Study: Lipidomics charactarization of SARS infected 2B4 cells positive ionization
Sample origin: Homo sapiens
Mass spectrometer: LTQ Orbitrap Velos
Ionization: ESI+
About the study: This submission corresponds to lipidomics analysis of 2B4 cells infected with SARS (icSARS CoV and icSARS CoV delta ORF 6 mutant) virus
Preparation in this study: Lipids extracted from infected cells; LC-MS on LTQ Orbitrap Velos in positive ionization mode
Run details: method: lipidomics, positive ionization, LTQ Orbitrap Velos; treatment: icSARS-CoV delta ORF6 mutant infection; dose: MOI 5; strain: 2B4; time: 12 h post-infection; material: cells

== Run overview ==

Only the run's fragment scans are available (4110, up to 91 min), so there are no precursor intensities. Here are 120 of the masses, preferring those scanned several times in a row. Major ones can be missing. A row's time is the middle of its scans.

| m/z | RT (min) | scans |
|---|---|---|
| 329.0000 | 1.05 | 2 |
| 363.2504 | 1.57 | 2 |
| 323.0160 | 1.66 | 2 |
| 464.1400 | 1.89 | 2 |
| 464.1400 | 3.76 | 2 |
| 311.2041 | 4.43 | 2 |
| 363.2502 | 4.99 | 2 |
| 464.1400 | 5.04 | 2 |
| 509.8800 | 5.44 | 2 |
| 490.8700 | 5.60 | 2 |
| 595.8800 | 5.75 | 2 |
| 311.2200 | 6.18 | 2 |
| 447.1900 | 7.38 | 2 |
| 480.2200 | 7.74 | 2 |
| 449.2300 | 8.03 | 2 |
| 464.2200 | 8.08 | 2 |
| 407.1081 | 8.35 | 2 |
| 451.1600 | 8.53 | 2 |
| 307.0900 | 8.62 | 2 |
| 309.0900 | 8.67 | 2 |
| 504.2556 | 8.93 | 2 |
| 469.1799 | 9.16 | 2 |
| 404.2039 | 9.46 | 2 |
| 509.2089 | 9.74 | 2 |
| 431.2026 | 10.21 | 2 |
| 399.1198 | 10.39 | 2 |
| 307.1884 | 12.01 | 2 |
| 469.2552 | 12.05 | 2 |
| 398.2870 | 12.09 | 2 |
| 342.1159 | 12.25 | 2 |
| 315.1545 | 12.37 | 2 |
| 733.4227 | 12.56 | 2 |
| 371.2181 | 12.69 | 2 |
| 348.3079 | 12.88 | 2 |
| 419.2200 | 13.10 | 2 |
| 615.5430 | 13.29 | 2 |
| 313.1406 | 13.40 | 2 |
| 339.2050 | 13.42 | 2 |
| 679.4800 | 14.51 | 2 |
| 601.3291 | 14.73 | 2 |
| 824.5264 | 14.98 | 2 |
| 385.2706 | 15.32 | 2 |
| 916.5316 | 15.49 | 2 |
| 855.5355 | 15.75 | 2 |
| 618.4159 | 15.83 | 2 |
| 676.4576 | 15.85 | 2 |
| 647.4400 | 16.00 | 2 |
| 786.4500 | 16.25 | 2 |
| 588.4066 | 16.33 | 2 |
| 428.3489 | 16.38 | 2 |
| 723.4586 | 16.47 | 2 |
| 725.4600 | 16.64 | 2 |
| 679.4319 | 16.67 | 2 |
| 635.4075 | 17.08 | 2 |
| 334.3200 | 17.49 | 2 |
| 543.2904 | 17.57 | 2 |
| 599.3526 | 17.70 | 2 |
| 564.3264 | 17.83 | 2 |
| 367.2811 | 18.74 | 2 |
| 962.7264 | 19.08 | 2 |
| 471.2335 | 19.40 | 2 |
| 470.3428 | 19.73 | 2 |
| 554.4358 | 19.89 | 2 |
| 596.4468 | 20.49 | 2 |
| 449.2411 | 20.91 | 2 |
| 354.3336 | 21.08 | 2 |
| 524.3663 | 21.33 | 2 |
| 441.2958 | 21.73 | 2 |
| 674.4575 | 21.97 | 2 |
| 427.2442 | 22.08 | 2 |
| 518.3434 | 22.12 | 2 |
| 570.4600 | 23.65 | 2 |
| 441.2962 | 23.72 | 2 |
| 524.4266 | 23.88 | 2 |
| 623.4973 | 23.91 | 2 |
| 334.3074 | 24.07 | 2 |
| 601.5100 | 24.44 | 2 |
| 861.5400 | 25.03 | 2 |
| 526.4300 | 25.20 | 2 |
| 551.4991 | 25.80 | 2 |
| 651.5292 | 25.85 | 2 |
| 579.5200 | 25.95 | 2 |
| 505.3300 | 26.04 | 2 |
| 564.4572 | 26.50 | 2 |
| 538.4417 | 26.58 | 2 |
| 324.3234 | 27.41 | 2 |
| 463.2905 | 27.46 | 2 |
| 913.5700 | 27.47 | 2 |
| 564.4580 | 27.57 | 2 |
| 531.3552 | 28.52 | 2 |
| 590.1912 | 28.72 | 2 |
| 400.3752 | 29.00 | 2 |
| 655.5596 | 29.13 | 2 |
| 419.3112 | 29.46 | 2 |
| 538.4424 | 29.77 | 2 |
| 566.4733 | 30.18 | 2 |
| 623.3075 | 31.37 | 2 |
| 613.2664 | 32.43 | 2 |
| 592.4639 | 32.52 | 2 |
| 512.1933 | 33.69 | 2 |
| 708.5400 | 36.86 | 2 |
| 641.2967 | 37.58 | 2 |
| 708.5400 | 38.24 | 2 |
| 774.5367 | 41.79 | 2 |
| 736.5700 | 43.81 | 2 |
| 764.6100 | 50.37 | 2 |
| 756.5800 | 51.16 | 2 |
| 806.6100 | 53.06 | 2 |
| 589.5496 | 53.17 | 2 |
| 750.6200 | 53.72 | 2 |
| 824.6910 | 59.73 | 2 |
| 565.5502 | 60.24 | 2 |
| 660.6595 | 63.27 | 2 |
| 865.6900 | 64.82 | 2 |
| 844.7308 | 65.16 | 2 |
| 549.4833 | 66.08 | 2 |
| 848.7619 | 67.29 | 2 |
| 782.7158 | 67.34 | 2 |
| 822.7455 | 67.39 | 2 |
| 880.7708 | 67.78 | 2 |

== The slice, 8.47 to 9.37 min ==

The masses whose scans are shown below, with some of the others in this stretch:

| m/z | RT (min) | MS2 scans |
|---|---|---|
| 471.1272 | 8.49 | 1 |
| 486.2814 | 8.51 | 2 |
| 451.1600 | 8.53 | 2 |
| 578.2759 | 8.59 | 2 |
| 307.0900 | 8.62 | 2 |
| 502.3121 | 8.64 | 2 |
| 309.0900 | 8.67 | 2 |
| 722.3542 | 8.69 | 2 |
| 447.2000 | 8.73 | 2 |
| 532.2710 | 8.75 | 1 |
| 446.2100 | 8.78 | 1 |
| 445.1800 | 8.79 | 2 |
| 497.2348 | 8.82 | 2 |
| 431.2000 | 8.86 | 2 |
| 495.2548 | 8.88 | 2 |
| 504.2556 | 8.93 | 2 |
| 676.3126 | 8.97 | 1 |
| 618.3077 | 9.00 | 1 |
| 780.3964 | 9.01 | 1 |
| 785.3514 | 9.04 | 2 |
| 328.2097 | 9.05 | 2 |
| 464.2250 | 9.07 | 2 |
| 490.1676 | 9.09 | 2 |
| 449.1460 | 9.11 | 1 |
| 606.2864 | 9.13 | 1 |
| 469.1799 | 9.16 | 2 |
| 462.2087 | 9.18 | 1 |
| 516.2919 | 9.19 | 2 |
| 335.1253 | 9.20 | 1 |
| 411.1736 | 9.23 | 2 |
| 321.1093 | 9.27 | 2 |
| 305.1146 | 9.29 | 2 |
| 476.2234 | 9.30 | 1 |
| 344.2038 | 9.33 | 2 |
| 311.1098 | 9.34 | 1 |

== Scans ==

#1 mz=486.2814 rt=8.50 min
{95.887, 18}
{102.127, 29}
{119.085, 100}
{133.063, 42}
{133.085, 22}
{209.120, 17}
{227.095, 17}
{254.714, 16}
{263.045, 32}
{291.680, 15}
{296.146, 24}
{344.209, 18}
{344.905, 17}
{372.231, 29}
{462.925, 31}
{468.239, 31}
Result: By mass alone: 133.085 C6H13O3+, 119.085 C9H11+, 102.127 C6H16N+. Formula: undetermined. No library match.

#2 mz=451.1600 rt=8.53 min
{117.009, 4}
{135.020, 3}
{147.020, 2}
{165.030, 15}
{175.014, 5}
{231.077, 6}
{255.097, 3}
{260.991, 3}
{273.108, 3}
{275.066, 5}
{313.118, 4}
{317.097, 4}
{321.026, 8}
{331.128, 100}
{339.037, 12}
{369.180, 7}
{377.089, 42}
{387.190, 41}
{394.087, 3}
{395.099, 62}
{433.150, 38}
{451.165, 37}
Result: Neutral losses: H2O to 433.150, C4H8 to 395.099. Ranked ion formulas (unconfirmed): C19H33O8P2+ 0.58. If right, neutral C19H32O8P2, [M+H]+. If C19H33O8P2+: fragment formulas: 433.150 C19H31O7P2+, 395.099 C15H25O8P2+, 377.089 C15H23O7P2+, 369.180 C19H30O5P+, 339.037 C11H17O8P2+, 321.026 C11H15O7P2+, 313.118 C15H22O5P+, 231.077 C10H16O4P+, 175.014 C6H8O4P+, 165.030 C5H10O4P+. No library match.

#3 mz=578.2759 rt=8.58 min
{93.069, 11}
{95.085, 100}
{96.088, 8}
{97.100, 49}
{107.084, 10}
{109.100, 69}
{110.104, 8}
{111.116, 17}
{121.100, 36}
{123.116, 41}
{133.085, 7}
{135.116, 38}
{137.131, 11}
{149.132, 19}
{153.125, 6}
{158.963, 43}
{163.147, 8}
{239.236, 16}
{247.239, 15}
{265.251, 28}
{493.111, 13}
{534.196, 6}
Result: Ranked ion formulas (unconfirmed): C26H44NO13+ 0.80. If right, neutral C26H40O13, [M+NH4]+. If C26H44NO13+: fragment formulas: 265.251 C18H33O+, 247.239 C18H31+, 239.236 C16H31O+, 163.147 C12H19+, 149.132 C11H17+, 137.131 C10H17+, 135.116 C10H15+, 133.085 C6H13O3+, 123.116 C9H15+, 121.100 C9H13+, 111.116 C8H15+, 109.100 C8H13+, 107.084 C8H11+, 97.100 C7H13+, 95.085 C7H11+, 93.069 C7H9+. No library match.

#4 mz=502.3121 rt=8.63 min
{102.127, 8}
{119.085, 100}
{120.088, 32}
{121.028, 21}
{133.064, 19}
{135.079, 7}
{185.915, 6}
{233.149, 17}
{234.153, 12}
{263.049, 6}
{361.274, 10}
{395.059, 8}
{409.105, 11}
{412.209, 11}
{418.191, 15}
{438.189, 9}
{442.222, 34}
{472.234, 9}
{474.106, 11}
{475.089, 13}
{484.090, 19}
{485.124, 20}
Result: By mass alone: 119.085 C9H11+, 102.127 C6H16N+. Formula: undetermined. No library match.

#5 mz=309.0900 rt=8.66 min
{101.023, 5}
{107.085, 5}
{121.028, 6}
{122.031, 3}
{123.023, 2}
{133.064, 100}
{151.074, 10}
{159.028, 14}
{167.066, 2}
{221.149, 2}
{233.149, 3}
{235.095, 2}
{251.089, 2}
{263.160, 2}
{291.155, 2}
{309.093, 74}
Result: By mass alone: 107.085 C8H11+. Ranked ion formulas (unconfirmed): C10H17N2O9+ 0.35. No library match.

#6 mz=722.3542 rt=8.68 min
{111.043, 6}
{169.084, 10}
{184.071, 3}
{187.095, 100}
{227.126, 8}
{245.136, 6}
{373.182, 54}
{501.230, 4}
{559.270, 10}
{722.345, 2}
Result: C33H56NO16+; most likely C33H52O16 as [M+NH4]+. No structure assigned. (p = 0.82).
Peak formulas, by exact mass:
111.043: C6H7O2+
169.084: C9H13O3+
187.095: C9H15O4+
227.126: C12H19O4+
245.136: C12H21O5+
373.182: C18H29O8+
559.270: C27H43O12+

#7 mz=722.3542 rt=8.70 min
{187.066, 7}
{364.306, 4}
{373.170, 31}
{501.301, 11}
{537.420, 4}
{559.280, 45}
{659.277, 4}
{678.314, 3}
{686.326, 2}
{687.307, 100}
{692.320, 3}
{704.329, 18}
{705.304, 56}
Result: Tentative composition C33H56NO16+. A better scan would help confirm this.

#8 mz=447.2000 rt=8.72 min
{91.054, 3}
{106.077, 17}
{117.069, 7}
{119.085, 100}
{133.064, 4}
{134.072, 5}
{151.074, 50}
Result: C24H31O8+; most likely C24H30O8 as [M+H]+. No structure assigned. (p = 0.72).
Structure candidates for C24H30O8 [M+H]+, most likely first:
COc1ccc(C2OC3COC(c4ccc(C)c(C)c4)OC3C(C(O)CO)O2)cc1OC (0.12)
COc1ccc(C2OCC3OC(c4ccc(C)c(C)c4)OC(C(O)CO)C3O2)cc1OC (0.09)
not listed (0.79)
Peak formulas, by exact mass:
106.077: C8H10+•
117.069: C9H9+
119.085: C9H11+
133.064: C9H9O+
151.074: C9H11O2+

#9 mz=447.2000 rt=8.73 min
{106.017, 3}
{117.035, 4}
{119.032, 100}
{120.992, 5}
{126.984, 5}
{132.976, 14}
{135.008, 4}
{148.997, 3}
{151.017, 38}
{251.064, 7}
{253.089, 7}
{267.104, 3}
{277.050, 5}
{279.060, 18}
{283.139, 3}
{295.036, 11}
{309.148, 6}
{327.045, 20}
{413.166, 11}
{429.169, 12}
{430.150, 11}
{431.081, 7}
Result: The ion is C24H31O8+. A better scan would help confirm this. Much of the strong signal is not assigned to this ion.

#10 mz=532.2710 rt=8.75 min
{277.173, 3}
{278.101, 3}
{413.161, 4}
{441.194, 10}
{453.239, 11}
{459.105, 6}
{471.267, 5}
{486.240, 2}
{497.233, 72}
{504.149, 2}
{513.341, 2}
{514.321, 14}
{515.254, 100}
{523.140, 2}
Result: Tentative composition C25H42NO11+. This ion alone may not settle the call. Much of the strong signal is not assigned to this ion.

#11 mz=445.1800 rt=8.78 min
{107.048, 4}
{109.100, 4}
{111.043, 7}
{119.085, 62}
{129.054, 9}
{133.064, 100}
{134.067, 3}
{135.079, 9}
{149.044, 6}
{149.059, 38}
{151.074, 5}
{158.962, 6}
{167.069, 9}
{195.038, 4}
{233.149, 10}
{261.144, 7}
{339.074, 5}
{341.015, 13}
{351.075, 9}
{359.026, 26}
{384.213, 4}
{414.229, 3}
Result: By mass alone: 135.079 C9H11O+, 129.054 C6H9O3+, 119.085 C9H11+. Ranked ion formulas (unconfirmed): C22H30NaO8+ 0.11. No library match.

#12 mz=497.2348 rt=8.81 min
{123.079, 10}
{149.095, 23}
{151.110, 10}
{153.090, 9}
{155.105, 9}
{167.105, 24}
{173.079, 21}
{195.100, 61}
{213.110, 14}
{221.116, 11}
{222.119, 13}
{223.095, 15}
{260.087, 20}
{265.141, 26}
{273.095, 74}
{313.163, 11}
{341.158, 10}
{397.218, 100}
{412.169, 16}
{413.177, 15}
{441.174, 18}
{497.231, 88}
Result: Neutral losses: C4H8 to 441.174. Ranked ion formulas (unconfirmed): C25H37O10+ 0.77. If C25H37O10+: assigned product ions: 441.174 C21H29O10+, 413.177 C20H29O9+, 397.218 C21H33O7+, 341.158 C17H25O7+, 313.163 C16H25O6+, 273.095 C12H17O7+, 265.141 C15H21O4+, 223.095 C12H15O4+, 221.116 C13H17O3+, 213.110 C11H17O4+, 195.100 C11H15O3+, 173.079 C8H13O4+, 167.105 C10H15O2+, 155.105 C9H15O2+, 153.090 C9H13O2+, 151.110 C10H15O+, 149.095 C10H13O+, 123.079 C8H11O+. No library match.

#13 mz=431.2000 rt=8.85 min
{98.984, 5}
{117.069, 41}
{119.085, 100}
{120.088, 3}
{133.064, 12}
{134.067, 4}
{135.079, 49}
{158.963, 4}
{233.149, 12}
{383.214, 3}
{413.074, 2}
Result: Tentative composition C24H31O7+. A better scan would help confirm this. (p = 0.75).
Peak formulas, by exact mass:
117.069: C9H9+
119.085: C9H11+
133.064: C9H9O+
135.079: C9H11O+

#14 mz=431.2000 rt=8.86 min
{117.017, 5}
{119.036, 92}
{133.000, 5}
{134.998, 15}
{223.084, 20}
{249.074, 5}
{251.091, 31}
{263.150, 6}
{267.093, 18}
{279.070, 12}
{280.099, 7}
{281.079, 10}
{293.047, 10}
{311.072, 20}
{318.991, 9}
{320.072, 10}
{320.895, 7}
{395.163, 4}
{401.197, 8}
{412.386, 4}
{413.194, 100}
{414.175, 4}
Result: Tentative composition C24H31O7+. A better scan would help confirm this. Much of the strong signal is not assigned to this ion.

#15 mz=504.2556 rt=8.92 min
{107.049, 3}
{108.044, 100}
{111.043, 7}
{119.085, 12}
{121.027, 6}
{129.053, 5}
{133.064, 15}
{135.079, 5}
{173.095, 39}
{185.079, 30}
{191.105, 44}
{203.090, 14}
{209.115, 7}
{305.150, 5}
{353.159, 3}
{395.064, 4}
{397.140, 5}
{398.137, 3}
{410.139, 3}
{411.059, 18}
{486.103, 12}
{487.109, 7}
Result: Tentative composition C27H38NO8+. (p = 0.51).
Peak formulas, by exact mass:
108.044: C6H6NO+
111.043: C6H7O2+
119.085: C9H11+
121.027: C7H5O2+
129.053: C6H9O3+
133.064: C9H9O+
135.079: C9H11O+
173.095: C12H13O+
185.079: C9H13O4+
191.105: C12H15O2+
203.090: C9H15O5+
209.115: C12H17O3+

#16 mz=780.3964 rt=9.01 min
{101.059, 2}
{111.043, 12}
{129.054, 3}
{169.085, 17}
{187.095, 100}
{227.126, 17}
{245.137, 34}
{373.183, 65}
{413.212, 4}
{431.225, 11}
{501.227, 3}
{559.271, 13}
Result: C36H62NO17+; most likely C36H58O17 as [M+NH4]+. No structure assigned. (p = 0.75).
Peak formulas, by exact mass:
111.043: C6H7O2+
169.085: C9H13O3+
187.095: C9H15O4+
227.126: C12H19O4+
245.137: C12H21O5+
373.183: C18H29O8+
413.212: C21H33O8+
431.225: C21H35O9+
559.271: C27H43O12+

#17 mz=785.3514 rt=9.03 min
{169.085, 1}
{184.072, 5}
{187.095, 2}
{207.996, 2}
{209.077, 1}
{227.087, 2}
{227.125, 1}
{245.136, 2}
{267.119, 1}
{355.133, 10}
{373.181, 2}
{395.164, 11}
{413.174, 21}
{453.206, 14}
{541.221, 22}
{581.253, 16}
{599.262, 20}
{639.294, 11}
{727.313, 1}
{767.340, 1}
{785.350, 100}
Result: Comes out with scan 16, and together they fit one molecule, C36H58O17, as [M+NH4]+ there and [M+Na]+ here. That would make the ion C36H58NaO17+.
Peak formulas, by exact mass:
187.095: C9H15O4+
227.087: C9H16NaO5+
227.125: C12H19O4+
245.136: C12H21O5+
355.133: C15H24NaO8+
395.164: C18H28NaO8+
413.174: C18H30NaO9+
453.206: C21H34NaO9+
541.221: C24H38NaO12+
639.294: C30H48NaO13+
785.350: precursor

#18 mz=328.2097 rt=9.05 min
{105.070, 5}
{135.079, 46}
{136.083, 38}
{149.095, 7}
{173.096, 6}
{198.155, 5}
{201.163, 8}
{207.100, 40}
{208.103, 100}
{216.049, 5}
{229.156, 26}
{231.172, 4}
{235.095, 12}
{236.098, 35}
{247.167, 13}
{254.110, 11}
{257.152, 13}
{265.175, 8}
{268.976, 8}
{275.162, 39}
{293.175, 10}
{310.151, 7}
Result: C17H30NO5+; most likely C17H26O5 as [M+NH4]+. No structure assigned.

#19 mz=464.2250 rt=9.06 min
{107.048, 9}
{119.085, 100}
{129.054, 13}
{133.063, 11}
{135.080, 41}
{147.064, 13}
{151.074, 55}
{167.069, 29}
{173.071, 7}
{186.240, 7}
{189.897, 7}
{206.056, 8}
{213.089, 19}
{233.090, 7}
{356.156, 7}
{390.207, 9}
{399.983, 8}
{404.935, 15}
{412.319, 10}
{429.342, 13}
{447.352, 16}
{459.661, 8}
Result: Tentative composition C24H34NO8+. A better scan would help confirm this. (p = 0.71).
Peak formulas, by exact mass:
107.048: C7H7O+
119.085: C9H11+
129.054: C6H9O3+
135.080: C9H11O+
147.064: C6H11O4+
151.074: C9H11O2+
167.069: C9H11O3+
213.089: C14H13O2+

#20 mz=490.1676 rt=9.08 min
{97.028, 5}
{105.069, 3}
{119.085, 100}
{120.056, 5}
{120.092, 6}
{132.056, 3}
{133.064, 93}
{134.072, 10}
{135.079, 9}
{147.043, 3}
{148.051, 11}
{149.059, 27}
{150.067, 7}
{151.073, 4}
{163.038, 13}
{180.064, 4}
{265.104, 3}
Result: Ranked ion formulas (unconfirmed): C24H28NO10+ 0.81. If C24H28NO10+: fragments: 163.038 C9H7O3+, 149.059 C9H9O2+, 135.079 C9H11O+, 133.064 C9H9O+, 119.085 C9H11+, 97.028 C5H5O2+. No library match.

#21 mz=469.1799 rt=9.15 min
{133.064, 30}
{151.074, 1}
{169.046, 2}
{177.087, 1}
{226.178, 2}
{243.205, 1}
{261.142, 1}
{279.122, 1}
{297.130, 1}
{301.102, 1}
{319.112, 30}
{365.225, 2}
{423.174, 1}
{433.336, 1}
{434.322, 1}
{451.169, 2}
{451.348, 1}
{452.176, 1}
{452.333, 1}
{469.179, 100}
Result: Tentative composition C24H30NaO8+. A better scan would help confirm this. (p = 0.79).
Peak formulas, by exact mass:
133.064: C9H9O+
169.046: C6H10NaO4+
177.087: C9H14NaO2+
301.102: C15H18NaO5+
319.112: C15H20NaO6+
451.169: C24H28NaO7+
469.179: precursor

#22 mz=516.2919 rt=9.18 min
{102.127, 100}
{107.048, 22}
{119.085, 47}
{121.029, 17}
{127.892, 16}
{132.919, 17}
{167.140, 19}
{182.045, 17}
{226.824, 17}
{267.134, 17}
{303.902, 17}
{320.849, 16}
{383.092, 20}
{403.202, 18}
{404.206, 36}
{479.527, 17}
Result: By mass alone: 119.085 C9H11+, 102.127 C6H16N+. Formula: undetermined. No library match.

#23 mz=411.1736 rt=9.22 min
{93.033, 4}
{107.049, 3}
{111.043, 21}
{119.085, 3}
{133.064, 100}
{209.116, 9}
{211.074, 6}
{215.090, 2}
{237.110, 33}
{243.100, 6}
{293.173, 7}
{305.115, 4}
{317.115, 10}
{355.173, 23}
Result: Tentative composition C22H28NaO6+. This ion alone may not settle the call. (p = 0.53).
Peak formulas, by exact mass:
111.043: C6H7O2+
133.064: C9H9O+
209.116: C12H17O3+
211.074: C14H11O2+
237.110: C13H17O4+
243.100: C15H15O3+
293.173: C17H25O4+
305.115: C20H17O3+

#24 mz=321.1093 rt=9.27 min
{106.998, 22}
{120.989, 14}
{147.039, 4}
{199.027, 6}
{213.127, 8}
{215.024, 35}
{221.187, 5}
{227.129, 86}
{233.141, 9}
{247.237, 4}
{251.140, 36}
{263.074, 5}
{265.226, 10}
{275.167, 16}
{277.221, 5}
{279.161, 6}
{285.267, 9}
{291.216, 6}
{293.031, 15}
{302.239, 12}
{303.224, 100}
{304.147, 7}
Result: The ion is C20H17O4+. A better scan would help confirm this. Much of the strong signal is not assigned to this ion.

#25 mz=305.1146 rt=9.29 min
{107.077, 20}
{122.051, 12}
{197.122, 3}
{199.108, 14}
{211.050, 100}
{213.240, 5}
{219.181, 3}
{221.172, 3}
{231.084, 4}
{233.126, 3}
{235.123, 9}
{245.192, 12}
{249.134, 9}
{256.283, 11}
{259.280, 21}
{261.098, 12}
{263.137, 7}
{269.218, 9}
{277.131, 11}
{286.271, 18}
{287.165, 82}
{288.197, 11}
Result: The ion is C20H17O3+. A better scan would help confirm this. Much of the strong signal is not assigned to this ion.

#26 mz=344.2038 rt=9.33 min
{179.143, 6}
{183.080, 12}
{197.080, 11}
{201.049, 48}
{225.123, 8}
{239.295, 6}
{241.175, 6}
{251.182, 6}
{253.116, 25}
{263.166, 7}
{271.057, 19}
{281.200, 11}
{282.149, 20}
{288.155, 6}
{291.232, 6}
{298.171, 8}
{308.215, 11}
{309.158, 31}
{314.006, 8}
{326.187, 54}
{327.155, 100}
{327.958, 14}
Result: Tentative composition C17H30NO6+. A better scan would help confirm this. Much of the strong signal is not assigned to this ion.

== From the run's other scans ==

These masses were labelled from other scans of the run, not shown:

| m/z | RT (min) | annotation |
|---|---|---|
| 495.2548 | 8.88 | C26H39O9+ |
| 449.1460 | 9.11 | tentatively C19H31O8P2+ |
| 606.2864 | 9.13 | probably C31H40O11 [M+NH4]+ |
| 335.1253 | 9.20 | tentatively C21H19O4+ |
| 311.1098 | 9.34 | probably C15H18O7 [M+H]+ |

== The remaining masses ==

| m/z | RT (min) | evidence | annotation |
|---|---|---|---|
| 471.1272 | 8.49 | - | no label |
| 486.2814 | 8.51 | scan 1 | no label |
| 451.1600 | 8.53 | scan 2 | no label |
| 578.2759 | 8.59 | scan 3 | no label |
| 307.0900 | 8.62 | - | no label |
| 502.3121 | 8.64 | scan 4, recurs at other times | no label (perhaps background, or a peak's tail) |
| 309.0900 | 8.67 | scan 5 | no label |
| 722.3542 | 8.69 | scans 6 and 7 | probably C33H52O16 [M+NH4]+ |
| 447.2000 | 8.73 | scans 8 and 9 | probably C24H30O8 [M+H]+ |
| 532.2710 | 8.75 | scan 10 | tentatively C25H42NO11+ (the spectrum may be mixed) |
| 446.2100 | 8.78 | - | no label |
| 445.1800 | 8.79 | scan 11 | no label |
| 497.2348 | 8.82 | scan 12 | no label |
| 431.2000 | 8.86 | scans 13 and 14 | tentatively C24H31O7+ |
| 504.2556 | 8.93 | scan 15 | tentatively C27H38NO8+ |
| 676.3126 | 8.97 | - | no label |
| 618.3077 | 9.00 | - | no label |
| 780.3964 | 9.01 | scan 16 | probably C36H58O17 [M+NH4]+ |
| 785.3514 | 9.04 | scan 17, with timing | probably [M+Na]+ of the molecule that gives 780.3964 (C36H58O17) |
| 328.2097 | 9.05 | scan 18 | probably C17H26O5 [M+NH4]+ |
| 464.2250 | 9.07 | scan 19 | tentatively C24H34NO8+ |
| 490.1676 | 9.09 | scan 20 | no label |
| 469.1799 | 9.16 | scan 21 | tentatively C24H30NaO8+ |
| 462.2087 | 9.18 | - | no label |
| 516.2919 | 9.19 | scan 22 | no label |
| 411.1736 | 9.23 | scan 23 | tentatively C22H28NaO6+ |
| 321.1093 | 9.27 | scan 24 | probably C20H17O4+ (the spectrum may be mixed) |
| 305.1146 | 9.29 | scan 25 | probably C20H17O3+ (the spectrum may be mixed) |
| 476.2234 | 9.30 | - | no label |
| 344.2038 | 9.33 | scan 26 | tentatively C17H30NO6+ (the spectrum may be mixed) |

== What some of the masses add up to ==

- At 9.01 min, 2 masses probably come from one molecule, C36H58O17: 780.3964 [M+NH4]+ and 785.3514 [M+Na]+.